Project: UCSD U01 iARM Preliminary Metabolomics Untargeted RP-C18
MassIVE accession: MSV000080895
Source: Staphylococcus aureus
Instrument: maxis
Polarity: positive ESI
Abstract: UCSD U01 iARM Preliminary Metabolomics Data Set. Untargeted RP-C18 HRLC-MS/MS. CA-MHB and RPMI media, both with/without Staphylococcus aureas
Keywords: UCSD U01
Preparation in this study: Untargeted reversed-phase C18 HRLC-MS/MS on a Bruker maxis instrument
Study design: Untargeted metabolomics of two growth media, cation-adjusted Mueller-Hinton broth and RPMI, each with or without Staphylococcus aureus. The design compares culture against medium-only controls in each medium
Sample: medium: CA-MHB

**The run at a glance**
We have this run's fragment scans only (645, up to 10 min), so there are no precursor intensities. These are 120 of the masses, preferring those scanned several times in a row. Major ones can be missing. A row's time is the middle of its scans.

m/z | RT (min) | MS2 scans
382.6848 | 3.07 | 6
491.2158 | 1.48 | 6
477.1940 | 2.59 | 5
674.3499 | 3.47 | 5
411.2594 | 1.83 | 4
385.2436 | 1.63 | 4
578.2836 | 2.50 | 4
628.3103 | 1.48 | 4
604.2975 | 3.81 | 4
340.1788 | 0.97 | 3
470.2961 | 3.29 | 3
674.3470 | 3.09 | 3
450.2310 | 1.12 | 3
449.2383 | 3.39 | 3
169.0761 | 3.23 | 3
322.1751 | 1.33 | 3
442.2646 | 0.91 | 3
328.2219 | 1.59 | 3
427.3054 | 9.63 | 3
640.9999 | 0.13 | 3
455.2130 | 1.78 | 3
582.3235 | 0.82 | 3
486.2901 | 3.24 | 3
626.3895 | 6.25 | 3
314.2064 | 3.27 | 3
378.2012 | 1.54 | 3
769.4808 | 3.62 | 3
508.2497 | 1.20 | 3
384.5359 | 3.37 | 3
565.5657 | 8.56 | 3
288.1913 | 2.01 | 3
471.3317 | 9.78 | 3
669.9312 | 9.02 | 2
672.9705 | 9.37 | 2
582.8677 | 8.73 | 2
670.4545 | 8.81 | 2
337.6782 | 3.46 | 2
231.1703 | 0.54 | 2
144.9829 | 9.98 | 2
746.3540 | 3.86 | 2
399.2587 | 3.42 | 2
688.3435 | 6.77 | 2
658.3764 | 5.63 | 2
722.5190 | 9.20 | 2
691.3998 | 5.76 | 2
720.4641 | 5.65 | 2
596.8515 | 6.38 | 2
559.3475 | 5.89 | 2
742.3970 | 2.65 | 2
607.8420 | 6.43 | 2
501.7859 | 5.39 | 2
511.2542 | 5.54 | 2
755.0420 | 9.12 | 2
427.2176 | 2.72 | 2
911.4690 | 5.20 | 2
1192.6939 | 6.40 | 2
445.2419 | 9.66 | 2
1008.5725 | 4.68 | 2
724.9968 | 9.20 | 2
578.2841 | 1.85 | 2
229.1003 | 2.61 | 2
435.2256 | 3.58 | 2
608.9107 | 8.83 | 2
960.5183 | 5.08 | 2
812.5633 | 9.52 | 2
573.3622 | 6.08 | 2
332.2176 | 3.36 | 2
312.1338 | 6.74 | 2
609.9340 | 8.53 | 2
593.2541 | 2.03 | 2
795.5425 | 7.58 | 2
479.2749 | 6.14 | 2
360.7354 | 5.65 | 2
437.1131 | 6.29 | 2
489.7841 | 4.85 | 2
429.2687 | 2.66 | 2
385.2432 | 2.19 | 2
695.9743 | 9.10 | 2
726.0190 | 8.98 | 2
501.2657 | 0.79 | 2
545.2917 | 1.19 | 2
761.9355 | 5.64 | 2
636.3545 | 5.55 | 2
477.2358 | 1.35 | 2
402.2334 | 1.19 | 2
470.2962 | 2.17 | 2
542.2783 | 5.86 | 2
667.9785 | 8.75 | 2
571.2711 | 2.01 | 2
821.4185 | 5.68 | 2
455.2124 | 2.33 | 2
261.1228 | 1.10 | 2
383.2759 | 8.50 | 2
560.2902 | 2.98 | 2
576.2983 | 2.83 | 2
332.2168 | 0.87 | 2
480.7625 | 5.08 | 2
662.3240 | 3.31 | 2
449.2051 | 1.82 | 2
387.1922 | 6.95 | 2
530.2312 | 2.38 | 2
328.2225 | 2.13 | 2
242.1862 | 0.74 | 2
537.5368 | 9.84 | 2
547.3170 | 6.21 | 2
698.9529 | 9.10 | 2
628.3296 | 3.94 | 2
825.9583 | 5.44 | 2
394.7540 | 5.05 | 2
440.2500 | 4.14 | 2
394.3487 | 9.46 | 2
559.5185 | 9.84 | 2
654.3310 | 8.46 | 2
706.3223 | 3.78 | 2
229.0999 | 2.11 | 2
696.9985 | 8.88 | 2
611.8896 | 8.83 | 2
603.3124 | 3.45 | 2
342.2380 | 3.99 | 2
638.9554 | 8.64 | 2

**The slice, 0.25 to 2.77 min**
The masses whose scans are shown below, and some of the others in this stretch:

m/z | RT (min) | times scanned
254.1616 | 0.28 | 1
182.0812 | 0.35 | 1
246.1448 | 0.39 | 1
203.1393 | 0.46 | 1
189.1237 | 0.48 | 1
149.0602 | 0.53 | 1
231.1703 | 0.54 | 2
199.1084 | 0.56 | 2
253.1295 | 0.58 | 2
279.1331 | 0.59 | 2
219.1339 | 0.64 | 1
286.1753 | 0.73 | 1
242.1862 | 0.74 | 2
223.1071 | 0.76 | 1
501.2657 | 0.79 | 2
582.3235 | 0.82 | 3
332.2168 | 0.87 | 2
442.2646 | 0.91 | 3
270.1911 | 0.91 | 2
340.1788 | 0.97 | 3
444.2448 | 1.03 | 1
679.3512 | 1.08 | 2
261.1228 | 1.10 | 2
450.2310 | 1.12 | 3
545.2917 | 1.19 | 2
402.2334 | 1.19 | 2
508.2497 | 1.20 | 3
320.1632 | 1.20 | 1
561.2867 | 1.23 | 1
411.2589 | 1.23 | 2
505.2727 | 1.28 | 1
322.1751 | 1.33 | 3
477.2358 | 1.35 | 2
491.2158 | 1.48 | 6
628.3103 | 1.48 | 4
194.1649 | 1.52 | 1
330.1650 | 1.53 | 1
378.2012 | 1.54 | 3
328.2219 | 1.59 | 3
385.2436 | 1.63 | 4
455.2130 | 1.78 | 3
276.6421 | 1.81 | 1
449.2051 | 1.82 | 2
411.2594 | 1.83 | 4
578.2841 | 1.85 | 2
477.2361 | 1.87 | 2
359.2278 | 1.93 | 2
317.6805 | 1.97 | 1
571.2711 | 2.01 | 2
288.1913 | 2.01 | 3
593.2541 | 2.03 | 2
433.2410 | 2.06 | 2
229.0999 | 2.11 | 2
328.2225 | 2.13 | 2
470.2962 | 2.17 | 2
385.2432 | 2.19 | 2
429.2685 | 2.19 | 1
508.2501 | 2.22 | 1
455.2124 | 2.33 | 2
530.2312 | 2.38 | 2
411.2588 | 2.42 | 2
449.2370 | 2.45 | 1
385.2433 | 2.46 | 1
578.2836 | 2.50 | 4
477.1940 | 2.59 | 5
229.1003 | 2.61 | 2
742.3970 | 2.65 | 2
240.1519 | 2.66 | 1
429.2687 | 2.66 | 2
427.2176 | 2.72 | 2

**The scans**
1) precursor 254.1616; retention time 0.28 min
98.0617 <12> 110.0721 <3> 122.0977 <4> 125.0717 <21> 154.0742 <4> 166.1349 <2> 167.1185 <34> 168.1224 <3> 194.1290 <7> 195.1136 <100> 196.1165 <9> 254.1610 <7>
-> Tentatively Verpacamide A, NC(N)=NCCCC1NC(=O)C2CCCN2C1=O or a related isomer (C11H19N5O2, [M+H]+). Estimated probability 0.68. Class: Carboxylic acids and derivatives.
Fragment ions: 98.0617 C5H8NO+ (loss of C6H12N4O); 125.0717 C6H9N2O+ (loss of C5H11N3O); 167.1185 C9H15N2O+ (loss of C2H5N3O); 194.1290 C10H16N3O+ (loss of CH4N2O); 195.1136 C10H15N2O2+ (loss of CH5N3); 254.1610 C11H20N5O2+ precursor

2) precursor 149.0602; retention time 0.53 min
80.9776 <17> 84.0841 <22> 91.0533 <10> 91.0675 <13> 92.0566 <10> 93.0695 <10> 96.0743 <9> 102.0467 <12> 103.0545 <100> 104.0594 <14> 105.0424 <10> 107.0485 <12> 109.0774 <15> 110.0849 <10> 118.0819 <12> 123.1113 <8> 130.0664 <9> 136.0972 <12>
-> Ion C9H9O2+, likely [M+H]+ of C9H8O2; structure open. Estimated probability 0.86.
Fragment ions: 91.0533 C7H7+ (loss of C2H2O2); 93.0695 C7H9+ (loss of C2O2); 103.0545 C8H7+ (loss of CH2O2); 107.0485 C7H7O+ (loss of C2H2O)

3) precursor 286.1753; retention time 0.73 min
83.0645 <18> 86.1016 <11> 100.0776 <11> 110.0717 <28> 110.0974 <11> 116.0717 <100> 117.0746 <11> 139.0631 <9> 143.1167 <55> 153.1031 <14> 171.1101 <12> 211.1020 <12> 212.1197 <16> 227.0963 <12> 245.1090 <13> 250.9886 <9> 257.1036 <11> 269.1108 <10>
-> Ion C13H24N3O4+, likely [M+H]+ of C13H23N3O4; structure open. Estimated probability 0.82. Class: Carboxylic acids and derivatives.
Fragment ions: 100.0776 C5H10NO+ (loss of C8H14N2O3); 110.0717 C5H8N3+ (loss of C8H16O4); 110.0974 C7H12N+ (loss of C6H12N2O4); 116.0717 C5H10NO2+ (loss of C8H14N2O2); 143.1167 C7H15N2O+ (loss of C6H9NO3); 153.1031 C8H13N2O+ (loss of C5H11NO3)
Chance of each structure for C13H23N3O4 [M+H]+: CC(C)CC(N)C(=O)NCC(=O)N1CCCC1C(=O)O (14%); Gly-Leu-Pro, CC(C)CC(NC(=O)CN)C(=O)N1CCCC1C(=O)O (14%); Gly-Ile-Pro, CCC(C)C(NC(=O)CN)C(=O)N1CCCC1C(=O)O (11%); Ala-Val-Pro, CC(N)C(=O)NC(C(=O)N1CCCC1C(=O)O)C(C)C (10%); Ile-Gly-Pro, CCC(C)C(N)C(=O)NCC(=O)N1CCCC1C(=O)O (9%); other (42%)

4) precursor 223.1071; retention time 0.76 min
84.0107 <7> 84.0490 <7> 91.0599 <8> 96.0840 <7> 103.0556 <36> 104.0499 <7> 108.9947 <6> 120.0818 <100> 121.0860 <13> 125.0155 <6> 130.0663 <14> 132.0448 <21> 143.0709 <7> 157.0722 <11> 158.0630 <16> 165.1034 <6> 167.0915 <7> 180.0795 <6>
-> Ion formula probably C11H15N2O3+. Estimated probability 0.57. Class: Carboxylic acids and derivatives.
Fragment ions: 103.0556 C8H7+ (loss of C3H8N2O3); 104.0499 C7H6N+ (loss of C4H9NO3); 120.0818 C8H10N+ (loss of C3H5NO3); 130.0663 C9H8N+ (loss of C2H7NO3); 132.0448 C8H6NO+ (loss of C3H9NO2); 143.0709 C7H11O3+ (loss of C4H4N2); 165.1034 C9H13N2O+ (loss of C2H2O2)

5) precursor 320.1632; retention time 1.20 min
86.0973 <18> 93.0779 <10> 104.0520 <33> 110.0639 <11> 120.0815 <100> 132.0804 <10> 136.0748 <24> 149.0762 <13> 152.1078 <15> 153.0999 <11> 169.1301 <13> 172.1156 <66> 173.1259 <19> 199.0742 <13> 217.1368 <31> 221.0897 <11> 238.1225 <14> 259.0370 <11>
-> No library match. Tentative formulas, best first: C13H26N3O4S+ 0.08. Low-mass fragments fit 86.0973 C5H12N+.

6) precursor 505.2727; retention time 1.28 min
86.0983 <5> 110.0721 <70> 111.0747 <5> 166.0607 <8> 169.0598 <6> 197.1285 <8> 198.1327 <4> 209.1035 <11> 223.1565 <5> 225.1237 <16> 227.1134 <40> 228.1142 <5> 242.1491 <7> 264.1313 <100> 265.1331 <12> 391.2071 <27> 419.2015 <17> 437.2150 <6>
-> Ion C22H38N6NaO6+, likely [2M+Na]+ of C11H19N3O3; structure open. Estimated probability 0.89. Class: Carboxylic acids and derivatives. This ion alone may not settle the call.
Fragment ions: 86.0983 C5H12N+; 110.0721 C5H8N3+; 198.1327 C6H17N5NaO+

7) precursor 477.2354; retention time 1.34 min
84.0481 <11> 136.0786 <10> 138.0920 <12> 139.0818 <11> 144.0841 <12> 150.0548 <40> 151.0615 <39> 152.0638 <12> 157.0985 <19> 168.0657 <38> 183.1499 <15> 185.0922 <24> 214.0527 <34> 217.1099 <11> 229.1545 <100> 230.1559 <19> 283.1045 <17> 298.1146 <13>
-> Ion C20H37N4O7S+, likely [M+H]+ of C20H36N4O7S; structure open. This scan alone may not settle the call. Estimated probability 0.72.
Fragment ions: 136.0786 C5H14NOS+; 138.0920 C8H12NO+; 144.0841 C7H14NS+; 150.0548 C8H8NO2+; 157.0985 C7H13N2O2+; 168.0657 C8H10NO3+; 183.1499 C10H19N2O+; 185.0922 C8H13N2O3+; 229.1545 C11H21N2O3+; 283.1045 C11H15N4O5+

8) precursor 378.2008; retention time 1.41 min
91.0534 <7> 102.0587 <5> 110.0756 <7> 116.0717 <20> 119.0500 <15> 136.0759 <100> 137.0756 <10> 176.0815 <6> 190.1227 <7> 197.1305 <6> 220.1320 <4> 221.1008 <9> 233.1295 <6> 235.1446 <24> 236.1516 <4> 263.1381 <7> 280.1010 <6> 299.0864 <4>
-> [M+H]+ of C19H27N3O5; probably Tyr-Val-Pro, CC(C)C(NC(=O)C(N)Cc1ccc(O)cc1)C(=O)N1CCCC1C(=O)O or a near isomer. Estimated probability 0.74. Class: Carboxylic acids and derivatives.
Fragment ions: 91.0534 C7H7+; 116.0717 C5H10NO2+; 119.0500 C8H7O+; 136.0759 C8H10NO+; 176.0815 C9H10N3O+; 190.1227 C12H16NO+ (loss of C7H12N2O4); 197.1305 C10H17N2O2+ (loss of C9H11NO3); 233.1295 C13H17N2O2+ (loss of C6H11NO3); 235.1446 C13H19N2O2+ (loss of C6H9NO3); 236.1516 C10H22NO5+ (loss of C9H6N2); 263.1381 C14H19N2O3+ (loss of C5H9NO2)

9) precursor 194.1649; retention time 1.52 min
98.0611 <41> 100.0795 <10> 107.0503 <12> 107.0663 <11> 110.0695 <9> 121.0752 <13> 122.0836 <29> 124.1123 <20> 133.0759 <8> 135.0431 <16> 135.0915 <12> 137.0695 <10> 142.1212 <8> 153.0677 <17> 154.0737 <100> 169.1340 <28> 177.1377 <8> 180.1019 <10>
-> Ion formula probably C11H20N3+. This spectrum alone may not be enough to confirm it. Some main peaks are unassigned, so the spectrum may be mixed.

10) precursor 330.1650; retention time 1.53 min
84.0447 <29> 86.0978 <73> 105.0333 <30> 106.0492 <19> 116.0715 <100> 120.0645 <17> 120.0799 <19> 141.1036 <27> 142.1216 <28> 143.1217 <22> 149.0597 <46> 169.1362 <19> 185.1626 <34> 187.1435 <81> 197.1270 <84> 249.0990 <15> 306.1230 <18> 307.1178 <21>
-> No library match. Tentative formulas, best first: C14H24N3O6+ 0.11. Low-mass fragments fit 120.0645 C4H10NO3+, 116.0715 C5H10NO2+, 106.0492 C3H8NO3+, 86.0978 C5H12N+.

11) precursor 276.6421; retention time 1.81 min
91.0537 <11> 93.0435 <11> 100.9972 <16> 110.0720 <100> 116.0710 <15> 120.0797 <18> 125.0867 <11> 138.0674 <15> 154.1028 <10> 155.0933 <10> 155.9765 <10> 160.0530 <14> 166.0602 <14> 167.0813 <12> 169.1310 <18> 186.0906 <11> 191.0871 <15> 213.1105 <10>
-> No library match. Formula: undetermined.

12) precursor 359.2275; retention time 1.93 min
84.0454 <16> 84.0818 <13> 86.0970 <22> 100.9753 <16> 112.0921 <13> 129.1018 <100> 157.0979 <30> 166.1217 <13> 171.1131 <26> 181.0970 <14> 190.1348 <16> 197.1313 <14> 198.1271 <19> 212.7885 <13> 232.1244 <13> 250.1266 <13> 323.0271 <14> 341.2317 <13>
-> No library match. Formula: undetermined. Low-mass fragments fit 86.0970 C5H12N+, 84.0818 C5H10N+, 84.0454 C4H6NO+.

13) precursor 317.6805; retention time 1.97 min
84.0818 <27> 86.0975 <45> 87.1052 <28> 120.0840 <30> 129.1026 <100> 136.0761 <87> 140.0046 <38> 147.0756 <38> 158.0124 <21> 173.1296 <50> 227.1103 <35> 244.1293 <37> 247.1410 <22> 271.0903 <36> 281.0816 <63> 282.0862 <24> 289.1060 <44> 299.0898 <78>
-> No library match. Formula: undetermined. Low-mass fragments fit 86.0975 C5H12N+, 84.0818 C5H10N+.

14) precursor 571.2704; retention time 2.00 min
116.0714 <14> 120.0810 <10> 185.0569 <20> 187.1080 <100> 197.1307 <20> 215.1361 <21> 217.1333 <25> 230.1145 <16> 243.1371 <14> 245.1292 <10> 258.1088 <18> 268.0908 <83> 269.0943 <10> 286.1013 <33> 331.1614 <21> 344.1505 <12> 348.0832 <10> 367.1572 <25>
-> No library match. Formula: undetermined. Low-mass fragments fit 116.0714 C5H10NO2+.

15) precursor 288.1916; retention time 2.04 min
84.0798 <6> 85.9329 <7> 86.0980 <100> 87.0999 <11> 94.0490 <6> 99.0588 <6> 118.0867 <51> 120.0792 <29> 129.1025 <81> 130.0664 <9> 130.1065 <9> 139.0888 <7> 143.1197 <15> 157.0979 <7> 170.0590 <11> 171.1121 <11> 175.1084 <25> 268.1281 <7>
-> Ion C13H26N3O4+, likely [M+H]+ of C13H25N3O4; structure open. Estimated probability 0.90. Class: Polypeptides.
Fragment ions: 84.0798 C5H10N+; 86.0980 C5H12N+; 94.0490 C2H8NO3+ (loss of C11H18N2O); 118.0867 C5H12NO2+ (loss of C8H14N2O2); 129.1025 C6H13N2O+ (loss of C7H13NO3); 130.0664 C9H8N+; 139.0888 C7H11N2O+ (loss of C6H15NO3); 143.1197 C7H15N2O+ (loss of C6H11NO3); 157.0979 C7H13N2O2+ (loss of C6H13NO2); 171.1121 C8H15N2O2+ (loss of C5H11NO2); 175.1084 C7H15N2O3+ (loss of C6H11NO)
Chance of each structure for C13H25N3O4 [M+H]+: Ile-Gly-Val, CCC(C)C(N)C(=O)NCC(=O)NC(C(=O)O)C(C)C (13%); Leu-Gly-Val, CC(C)CC(N)C(=O)NCC(=O)NC(C(=O)O)C(C)C (11%); other (76%)

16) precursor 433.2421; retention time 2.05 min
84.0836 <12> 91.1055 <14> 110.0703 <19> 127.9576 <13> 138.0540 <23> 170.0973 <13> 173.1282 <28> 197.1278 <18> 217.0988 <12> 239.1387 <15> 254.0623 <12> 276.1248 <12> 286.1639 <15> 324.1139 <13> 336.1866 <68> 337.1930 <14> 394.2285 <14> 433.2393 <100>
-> Ion formula probably C20H34N4NaO5+. This ion alone may not settle the call. Estimated probability 0.84.
Fragment ions: 170.0973 C12H12N+; 173.1282 C8H17N2O2+; 394.2285 C18H33N3NaO5+ (loss of C2HN); 433.2393 C20H34N4NaO5+ precursor

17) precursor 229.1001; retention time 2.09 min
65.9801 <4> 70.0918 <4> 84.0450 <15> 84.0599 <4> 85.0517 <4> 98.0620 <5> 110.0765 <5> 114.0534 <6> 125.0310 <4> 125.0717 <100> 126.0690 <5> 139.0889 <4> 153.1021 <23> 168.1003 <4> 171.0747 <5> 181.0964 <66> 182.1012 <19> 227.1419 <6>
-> Tentatively cyclo(methionylpropyl), CSCCC1NC(=O)C2CCCN2C1=O or a related isomer (C10H16N2O2S, [M+H]+). Estimated probability 0.53.
Fragment ions: 84.0450 C4H6NO+ (loss of C6H11NOS); 98.0620 C5H8NO+ (loss of C5H9NOS); 125.0717 C6H9N2O+ (loss of C4H8OS); 153.1021 C8H13N2O+ (loss of C2H4OS); 181.0964 C9H13N2O2+ (loss of CH4S)

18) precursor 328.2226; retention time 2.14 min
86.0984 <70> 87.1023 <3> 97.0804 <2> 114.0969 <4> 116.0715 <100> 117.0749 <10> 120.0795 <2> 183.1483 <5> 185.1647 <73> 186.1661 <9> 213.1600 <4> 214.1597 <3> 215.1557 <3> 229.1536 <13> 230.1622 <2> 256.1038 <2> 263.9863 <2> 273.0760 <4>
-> Ion C16H30N3O4+, likely [M+H]+ of C16H29N3O4; structure open. Estimated probability 0.95. Class: Carboxylic acids and derivatives.
Fragment ions: 86.0984 C5H12N+; 116.0715 C5H10NO2+; 183.1483 C10H19N2O+ (loss of C6H11NO3); 185.1647 C10H21N2O+ (loss of C6H9NO3); 213.1600 C11H21N2O2+ (loss of C5H9NO2); 229.1536 C11H21N2O3+ (loss of C5H9NO)
Chance of each structure for C16H29N3O4 [M+H]+: Ile-Val-Pro, CCC(C)C(N)C(=O)NC(C(=O)N1CCCC1C(=O)O)C(C)C (10%); Val-Ile-Pro, CCC(C)C(NC(=O)C(N)C(C)C)C(=O)N1CCCC1C(=O)O (8%); Leu-Val-Pro, CC(C)CC(N)C(=O)NC(C(=O)N1CCCC1C(=O)O)C(C)C (6%); Val-Leu-Pro, CC(C)CC(NC(=O)C(N)C(C)C)C(=O)N1CCCC1C(=O)O (4%); other (72%)

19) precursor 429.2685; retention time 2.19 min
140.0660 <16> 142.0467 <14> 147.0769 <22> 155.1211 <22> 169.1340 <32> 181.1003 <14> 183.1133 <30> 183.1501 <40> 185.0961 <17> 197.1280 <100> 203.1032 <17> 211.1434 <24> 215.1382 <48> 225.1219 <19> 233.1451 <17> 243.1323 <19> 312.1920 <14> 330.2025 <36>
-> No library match. Formula: undetermined.

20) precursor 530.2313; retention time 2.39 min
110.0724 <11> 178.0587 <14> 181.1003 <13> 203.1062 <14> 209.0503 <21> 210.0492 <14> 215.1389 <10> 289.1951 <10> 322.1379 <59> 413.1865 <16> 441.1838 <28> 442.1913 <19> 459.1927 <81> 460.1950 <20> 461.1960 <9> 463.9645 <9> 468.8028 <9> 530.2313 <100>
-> Ion C22H33N7NaO7+, likely [M+Na]+ of C22H33N7O7; structure open. This ion alone may not settle the call. Estimated probability 0.74.
Fragment ions: 110.0724 C5H8N3+; 413.1865 C21H25N4O5+; 441.1838 C19H26N6NaO5+ (loss of C3H7NO2); 530.2313 C22H33N7NaO7+ precursor

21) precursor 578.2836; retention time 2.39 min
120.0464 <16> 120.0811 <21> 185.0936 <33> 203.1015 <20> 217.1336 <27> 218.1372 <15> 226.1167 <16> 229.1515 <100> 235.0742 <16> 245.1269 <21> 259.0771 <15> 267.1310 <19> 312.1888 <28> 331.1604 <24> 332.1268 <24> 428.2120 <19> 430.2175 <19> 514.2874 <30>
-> Ion C24H44N5O9S+, likely [M+H]+ of C24H43N5O9S; structure open. Estimated probability 0.83.
Fragment ions: 120.0811 C8H10N+; 185.0936 C8H13N2O3+; 217.1336 C13H17N2O+; 226.1167 C5H16N5O5+; 229.1515 C10H21N4S+

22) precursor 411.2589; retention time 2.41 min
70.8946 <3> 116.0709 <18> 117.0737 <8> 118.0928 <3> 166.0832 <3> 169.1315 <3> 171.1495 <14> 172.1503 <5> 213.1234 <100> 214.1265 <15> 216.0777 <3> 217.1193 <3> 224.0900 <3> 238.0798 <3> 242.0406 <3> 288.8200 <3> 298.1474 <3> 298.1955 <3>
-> [M+H]+ of C20H34N4O5; probably CC(C)C(N)C(=O)NC(C(=O)N1CCCC1C(=O)N1CCCC1C(=O)O)C(C)C or a near isomer. Estimated probability 0.73. Class: Polypeptides.
Fragment ions: 116.0709 C5H10NO2+; 171.1495 C9H19N2O+; 213.1234 C10H17N2O3+ (loss of C10H18N2O2)

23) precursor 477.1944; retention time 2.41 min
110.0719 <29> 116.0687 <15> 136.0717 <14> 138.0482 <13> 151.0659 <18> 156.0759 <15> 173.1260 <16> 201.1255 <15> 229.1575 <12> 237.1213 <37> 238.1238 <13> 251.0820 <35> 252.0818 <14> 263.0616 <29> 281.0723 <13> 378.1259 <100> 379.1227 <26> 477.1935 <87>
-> Ion C20H30N4NaO8+, likely [M+Na]+ of C20H30N4O8; structure open. This scan alone may not settle the call. Estimated probability 0.89.
Fragment ions: 110.0719 C5H8N3+; 136.0717 C3H10N3O3+; 378.1259 C15H21N3NaO7+ (loss of C5H9NO); 477.1935 C20H30N4NaO8+ precursor
Chance of each structure for C20H30N4O8 [M+Na]+: CC(C)C(NC(=O)C1CCCN1C(=O)C(CCC(=O)O)NC(=O)C1CCC(=O)N1)C(=O)O (in silico) (17%); other (83%)

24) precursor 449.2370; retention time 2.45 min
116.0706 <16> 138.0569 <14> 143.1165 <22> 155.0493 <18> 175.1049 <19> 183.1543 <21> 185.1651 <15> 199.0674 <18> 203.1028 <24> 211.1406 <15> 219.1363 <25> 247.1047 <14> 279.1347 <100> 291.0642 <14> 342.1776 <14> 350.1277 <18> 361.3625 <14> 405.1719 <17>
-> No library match. Formula: undetermined. Low-mass fragments fit 116.0706 C5H10NO2+.

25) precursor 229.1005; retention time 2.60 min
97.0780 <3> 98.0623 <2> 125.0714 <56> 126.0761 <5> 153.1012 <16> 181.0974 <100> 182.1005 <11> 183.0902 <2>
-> Tentatively cyclo(methionylpropyl), CSCCC1NC(=O)C2CCCN2C1=O or a related isomer (C10H16N2O2S, [M+H]+). Estimated probability 0.59.
Fragment ions: 125.0714 C6H9N2O+ (loss of C4H8OS); 153.1012 C8H13N2O+ (loss of C2H4OS); 181.0974 C9H13N2O2+ (loss of CH4S)

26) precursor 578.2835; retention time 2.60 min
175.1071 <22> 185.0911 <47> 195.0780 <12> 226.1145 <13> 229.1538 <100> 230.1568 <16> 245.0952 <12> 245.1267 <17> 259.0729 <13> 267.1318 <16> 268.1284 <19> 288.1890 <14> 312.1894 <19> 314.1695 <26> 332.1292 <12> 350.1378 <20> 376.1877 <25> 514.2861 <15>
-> Ion C24H44N5O9S+, likely [M+H]+ of C24H43N5O9S; structure open. Estimated probability 0.83.
Fragment ions: 195.0780 C9H11N2O3+; 229.1538 C11H21N2O3+; 332.1292 C13H22N3O5S+

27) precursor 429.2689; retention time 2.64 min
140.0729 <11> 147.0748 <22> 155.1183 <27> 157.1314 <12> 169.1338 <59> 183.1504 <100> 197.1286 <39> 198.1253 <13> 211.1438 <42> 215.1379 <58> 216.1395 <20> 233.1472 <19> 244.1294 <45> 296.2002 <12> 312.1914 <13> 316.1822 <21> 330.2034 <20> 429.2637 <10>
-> Ion formula C20H37N4O6+; adduct and structure open. Estimated probability 0.93. Class: Polypeptides. This scan alone may not settle the call.
Fragment ions: 140.0729 C7H10NO2+; 155.1183 C8H15N2O+; 169.1338 C9H17N2O+; 183.1504 C10H19N2O+; 197.1286 C10H17N2O2+; 198.1253 C9H16N3O2+; 211.1438 C11H19N2O2+; 215.1379 C10H19N2O3+; 244.1294 C10H18N3O4+ (loss of C10H19NO2); 312.1914 C15H26N3O4+ (loss of C5H11NO2); 330.2034 C15H28N3O5+ (loss of C5H9NO)

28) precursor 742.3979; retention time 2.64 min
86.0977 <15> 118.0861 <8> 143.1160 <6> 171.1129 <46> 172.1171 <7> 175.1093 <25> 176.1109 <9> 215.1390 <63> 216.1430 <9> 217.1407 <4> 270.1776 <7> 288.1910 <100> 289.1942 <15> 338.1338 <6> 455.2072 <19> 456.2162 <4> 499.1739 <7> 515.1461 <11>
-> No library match. Formula: undetermined. Low-mass fragments fit 118.0861 C5H12NO2+, 86.0977 C5H12N+.

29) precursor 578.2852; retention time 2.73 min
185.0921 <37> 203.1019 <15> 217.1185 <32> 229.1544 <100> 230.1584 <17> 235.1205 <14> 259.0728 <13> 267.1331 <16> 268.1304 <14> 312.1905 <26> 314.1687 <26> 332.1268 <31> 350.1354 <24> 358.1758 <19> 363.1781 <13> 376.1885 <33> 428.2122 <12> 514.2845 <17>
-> Ion C24H44N5O9S+, likely [M+H]+ of C24H43N5O9S; structure open. Estimated probability 0.84.
Fragment ions: 185.0921 C8H13N2O3+; 217.1185 C9H17N2O4+; 229.1544 C11H21N2O3+; 268.1304 C12H18N3O4+

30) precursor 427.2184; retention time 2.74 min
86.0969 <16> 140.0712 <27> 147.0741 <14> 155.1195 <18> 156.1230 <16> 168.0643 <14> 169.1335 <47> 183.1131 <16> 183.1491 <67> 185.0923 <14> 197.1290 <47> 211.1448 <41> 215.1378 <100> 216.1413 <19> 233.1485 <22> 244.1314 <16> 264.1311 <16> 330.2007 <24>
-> Ion formula probably C19H31N4O7+. This scan alone may not settle the call. Estimated probability 0.81.
Fragment ions: 86.0969 C5H12N+; 140.0712 C7H10NO2+; 155.1195 C8H15N2O+; 169.1335 C9H17N2O+; 183.1131 C9H15N2O2+; 183.1491 C10H19N2O+; 185.0923 C8H13N2O3+; 197.1290 C10H17N2O2+; 211.1448 C11H19N2O2+; 215.1378 C10H19N2O3+; 233.1485 C10H21N2O4+ (loss of C9H10N2O3); 330.2007 C15H28N3O5+ (loss of C4H3NO2)

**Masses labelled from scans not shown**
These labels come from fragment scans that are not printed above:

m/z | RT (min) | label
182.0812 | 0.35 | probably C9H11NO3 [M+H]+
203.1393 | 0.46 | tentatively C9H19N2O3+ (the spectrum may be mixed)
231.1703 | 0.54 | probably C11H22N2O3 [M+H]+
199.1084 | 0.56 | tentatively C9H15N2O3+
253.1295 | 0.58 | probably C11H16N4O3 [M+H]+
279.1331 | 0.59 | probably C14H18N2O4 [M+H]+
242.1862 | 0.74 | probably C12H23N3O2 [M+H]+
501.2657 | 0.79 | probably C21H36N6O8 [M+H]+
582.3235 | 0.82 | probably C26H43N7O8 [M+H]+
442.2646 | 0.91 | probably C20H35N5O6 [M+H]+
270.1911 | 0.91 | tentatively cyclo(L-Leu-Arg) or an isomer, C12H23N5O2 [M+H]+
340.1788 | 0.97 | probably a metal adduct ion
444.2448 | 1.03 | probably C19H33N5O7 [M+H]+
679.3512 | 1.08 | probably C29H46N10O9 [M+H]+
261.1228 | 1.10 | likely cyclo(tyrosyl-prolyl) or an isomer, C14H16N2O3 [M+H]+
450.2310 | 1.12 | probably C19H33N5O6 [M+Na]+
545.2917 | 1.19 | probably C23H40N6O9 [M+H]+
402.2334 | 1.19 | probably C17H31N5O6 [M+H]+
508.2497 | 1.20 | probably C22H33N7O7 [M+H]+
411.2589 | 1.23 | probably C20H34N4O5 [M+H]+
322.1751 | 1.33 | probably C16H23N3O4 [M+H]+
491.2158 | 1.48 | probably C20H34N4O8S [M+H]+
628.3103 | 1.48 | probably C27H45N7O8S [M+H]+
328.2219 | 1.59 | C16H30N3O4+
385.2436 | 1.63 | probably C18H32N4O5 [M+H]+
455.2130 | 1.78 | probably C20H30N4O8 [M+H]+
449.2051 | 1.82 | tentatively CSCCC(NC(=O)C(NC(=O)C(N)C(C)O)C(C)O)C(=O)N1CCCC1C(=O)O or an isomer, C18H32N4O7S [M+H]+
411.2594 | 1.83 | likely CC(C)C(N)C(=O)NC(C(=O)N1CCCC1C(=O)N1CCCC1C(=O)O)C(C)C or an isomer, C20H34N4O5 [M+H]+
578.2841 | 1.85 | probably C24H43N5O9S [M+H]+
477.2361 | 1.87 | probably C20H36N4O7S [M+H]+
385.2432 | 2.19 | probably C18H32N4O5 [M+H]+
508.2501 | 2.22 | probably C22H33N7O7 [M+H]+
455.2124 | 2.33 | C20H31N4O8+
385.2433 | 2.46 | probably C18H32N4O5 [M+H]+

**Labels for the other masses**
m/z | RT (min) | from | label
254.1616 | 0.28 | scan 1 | tentatively Verpacamide A or an isomer, C11H19N5O2 [M+H]+
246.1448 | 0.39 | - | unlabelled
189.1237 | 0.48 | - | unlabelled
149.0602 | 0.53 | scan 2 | probably C9H8O2 [M+H]+
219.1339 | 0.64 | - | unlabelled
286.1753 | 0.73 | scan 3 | probably C13H23N3O4 [M+H]+
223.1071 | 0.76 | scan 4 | tentatively C11H15N2O3+
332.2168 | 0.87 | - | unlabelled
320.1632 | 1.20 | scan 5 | unlabelled
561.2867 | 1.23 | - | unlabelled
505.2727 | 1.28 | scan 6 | probably C11H19N3O3 [2M+Na]+
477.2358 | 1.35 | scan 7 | probably C20H36N4O7S [M+H]+
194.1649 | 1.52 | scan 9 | tentatively C11H20N3+ (the spectrum may be mixed)
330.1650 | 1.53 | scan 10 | unlabelled
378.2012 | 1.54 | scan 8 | likely Tyr-Val-Pro or an isomer, C19H27N3O5 [M+H]+
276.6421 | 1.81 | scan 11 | unlabelled
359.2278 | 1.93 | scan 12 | unlabelled
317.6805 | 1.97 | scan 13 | unlabelled
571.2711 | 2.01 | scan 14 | unlabelled
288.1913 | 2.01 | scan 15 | probably C13H25N3O4 [M+H]+
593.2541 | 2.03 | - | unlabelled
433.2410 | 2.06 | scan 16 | tentatively C20H34N4NaO5+
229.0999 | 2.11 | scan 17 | tentatively cyclo(methionylpropyl) or an isomer, C10H16N2O2S [M+H]+
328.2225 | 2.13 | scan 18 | probably C16H29N3O4 [M+H]+
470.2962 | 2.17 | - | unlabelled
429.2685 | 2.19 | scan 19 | unlabelled
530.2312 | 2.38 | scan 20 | probably C22H33N7O7 [M+Na]+
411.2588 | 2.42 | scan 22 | likely CC(C)C(N)C(=O)NC(C(=O)N1CCCC1C(=O)N1CCCC1C(=O)O)C(C)C or an isomer, C20H34N4O5 [M+H]+
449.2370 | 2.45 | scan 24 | unlabelled
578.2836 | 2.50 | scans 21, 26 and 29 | probably C24H43N5O9S [M+H]+
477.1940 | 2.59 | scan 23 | probably C20H30N4O8 [M+Na]+
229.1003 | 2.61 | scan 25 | tentatively cyclo(methionylpropyl) or an isomer, C10H16N2O2S [M+H]+
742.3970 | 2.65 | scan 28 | unlabelled
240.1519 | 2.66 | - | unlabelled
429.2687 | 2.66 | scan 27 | probably C20H37N4O6+
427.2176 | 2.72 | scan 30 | tentatively C19H31N4O7+